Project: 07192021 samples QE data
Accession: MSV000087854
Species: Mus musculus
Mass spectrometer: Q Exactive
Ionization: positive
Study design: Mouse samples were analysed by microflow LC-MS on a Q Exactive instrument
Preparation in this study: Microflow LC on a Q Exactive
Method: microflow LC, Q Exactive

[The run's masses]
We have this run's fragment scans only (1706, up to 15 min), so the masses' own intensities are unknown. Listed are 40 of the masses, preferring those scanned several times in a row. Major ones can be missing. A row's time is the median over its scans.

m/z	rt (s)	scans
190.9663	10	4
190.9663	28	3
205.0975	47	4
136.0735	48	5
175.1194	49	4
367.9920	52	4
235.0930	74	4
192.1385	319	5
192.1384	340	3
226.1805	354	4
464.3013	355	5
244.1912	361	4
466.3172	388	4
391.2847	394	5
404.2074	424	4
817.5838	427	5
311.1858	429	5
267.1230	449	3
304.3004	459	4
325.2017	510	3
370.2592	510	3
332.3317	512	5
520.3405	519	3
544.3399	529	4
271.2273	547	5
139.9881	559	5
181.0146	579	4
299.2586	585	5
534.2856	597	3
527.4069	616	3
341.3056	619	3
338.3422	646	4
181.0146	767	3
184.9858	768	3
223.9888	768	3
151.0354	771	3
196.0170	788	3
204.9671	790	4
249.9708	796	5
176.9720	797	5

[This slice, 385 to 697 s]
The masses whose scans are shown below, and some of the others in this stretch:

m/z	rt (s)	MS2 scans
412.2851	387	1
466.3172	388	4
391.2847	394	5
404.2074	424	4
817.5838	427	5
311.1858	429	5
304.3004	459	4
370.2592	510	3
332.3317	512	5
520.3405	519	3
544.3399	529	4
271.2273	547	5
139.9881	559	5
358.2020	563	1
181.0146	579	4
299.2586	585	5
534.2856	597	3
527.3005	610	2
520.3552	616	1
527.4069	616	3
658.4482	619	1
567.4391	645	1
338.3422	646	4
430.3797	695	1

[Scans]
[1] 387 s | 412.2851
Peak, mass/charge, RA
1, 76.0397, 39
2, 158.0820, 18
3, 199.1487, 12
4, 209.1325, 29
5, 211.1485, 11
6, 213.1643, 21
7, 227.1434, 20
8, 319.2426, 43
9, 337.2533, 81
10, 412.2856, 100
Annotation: C26H38NO3+; most likely C26H41NO5 as [M+H-2H2O]+. No structure assigned. Likely class: Steroids and steroid derivatives.
Peak assignments:
  76.0397 = C2H6NO2+
  158.0820 = C7H12NO3+
  199.1487 = C15H19+
  209.1325 = C16H17+
  211.1485 = C16H19+
  213.1643 = C16H21+ (C10H17NO3 lost)
  227.1434 = C16H19O+ (C10H19NO2 lost)
  319.2426 = C24H31+ (C2H7NO3 lost)
  337.2533 = C24H33O+ (C2H5NO2 lost)
  412.2856 = C26H38NO3+ (precursor)

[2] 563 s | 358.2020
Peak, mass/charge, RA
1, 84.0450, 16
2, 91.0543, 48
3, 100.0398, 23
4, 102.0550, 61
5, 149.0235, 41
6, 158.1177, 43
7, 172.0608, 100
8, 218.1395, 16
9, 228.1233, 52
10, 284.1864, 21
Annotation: Tentative composition C21H28NO4+.
Peak assignments:
  84.0450 = C4H6NO+
  91.0543 = C7H7+
  100.0398 = C4H6NO2+
  102.0550 = C4H8NO2+
  149.0235 = C8H5O3+
  158.1177 = C8H16NO2+
  172.0608 = C7H10NO4+ (C14H18 lost)
  218.1395 = C10H20NO4+ (C11H8 lost)
  228.1233 = C11H18NO4+ (C10H10 lost)

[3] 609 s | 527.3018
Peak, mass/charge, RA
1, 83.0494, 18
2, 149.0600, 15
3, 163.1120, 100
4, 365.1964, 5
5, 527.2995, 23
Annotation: Tentative composition C31H43O7+. This ion alone may not settle the call.
Peak assignments:
  83.0494 = C5H7O+
  149.0600 = C9H9O2+
  163.1120 = C11H15O+
  365.1964 = C20H29O6+ (C11H14O lost)
  527.2995 = C31H43O7+ (precursor)

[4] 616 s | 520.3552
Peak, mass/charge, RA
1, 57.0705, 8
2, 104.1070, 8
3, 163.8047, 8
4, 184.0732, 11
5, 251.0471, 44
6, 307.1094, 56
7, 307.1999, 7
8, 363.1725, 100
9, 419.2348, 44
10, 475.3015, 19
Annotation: Tentatively bis(2,4-ditert-butylphenyl) ethyl phosphate, CCOP(=O)(Oc1ccc(C(C)(C)C)cc1C(C)(C)C)Oc1ccc(C(C)(C)C)cc1C(C)(C)C (C30H47O4P, [M+NH4]+).
Peak assignments:
  57.0705 = C4H9+
  184.0732 = C5H15NO4P+
  251.0471 = C12H12O4P+
  307.1094 = C16H20O4P+
  363.1725 = C20H28O4P+ (C10H23N lost)
  419.2348 = C24H36O4P+ (C6H15N lost)
Chance of each structure for C30H47O4P [M+NH4]+:
  bis(2,4-ditert-butylphenyl) ethyl phosphate, CCOP(=O)(Oc1ccc(C(C)(C)C)cc1C(C)(C)C)Oc1ccc(C(C)(C)C)cc1C(C)(C)C 0.63
  something else 0.37

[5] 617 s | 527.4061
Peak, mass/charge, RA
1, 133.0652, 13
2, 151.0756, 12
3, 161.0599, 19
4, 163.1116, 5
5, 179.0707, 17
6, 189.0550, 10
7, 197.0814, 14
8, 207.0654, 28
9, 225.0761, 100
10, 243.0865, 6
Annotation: Unknown.

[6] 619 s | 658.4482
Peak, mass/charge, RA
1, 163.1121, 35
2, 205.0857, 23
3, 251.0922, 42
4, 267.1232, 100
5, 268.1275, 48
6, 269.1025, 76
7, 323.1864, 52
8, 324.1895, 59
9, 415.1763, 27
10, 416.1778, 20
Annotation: Not annotated.

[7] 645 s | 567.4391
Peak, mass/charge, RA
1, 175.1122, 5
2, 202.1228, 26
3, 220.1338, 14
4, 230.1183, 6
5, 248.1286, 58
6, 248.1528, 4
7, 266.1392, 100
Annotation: Tentative composition C32H59N2O6+.
Peak assignments:
  175.1122 = C12H15O+
  202.1228 = C13H16NO+
  220.1338 = C13H18NO2+
  230.1183 = C14H16NO2+
  248.1286 = C14H18NO3+
  266.1392 = C14H20NO4+

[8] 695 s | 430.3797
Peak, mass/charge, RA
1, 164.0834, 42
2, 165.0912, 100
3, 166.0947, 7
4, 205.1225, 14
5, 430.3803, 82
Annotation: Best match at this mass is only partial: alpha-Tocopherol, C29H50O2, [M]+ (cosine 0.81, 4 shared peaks).

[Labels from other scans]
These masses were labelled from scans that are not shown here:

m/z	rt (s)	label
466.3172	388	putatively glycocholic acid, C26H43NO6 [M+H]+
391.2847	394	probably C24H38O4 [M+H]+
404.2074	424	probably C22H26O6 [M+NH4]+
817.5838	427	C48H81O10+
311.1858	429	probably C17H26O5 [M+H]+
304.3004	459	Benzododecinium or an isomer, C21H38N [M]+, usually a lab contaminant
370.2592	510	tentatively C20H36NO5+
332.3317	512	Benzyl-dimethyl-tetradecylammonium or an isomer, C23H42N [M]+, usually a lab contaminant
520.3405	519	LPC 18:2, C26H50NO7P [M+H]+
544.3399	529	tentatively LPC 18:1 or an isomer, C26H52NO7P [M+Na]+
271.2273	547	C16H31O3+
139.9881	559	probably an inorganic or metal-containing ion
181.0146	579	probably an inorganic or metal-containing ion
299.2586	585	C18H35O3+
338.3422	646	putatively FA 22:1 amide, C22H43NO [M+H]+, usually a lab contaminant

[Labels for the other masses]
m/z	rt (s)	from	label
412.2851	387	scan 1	probably C26H41NO5 [M+H-2H2O]+
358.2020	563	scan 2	tentatively C21H28NO4+
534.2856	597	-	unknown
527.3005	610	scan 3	tentatively C31H43O7+
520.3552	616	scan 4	tentatively bis(2,4-ditert-butylphenyl) ethyl phosphate, C30H47O4P [M+NH4]+, usually a lab contaminant
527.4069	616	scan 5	unknown
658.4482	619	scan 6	unknown
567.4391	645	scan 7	tentatively C32H59N2O6+
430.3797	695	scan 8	unknown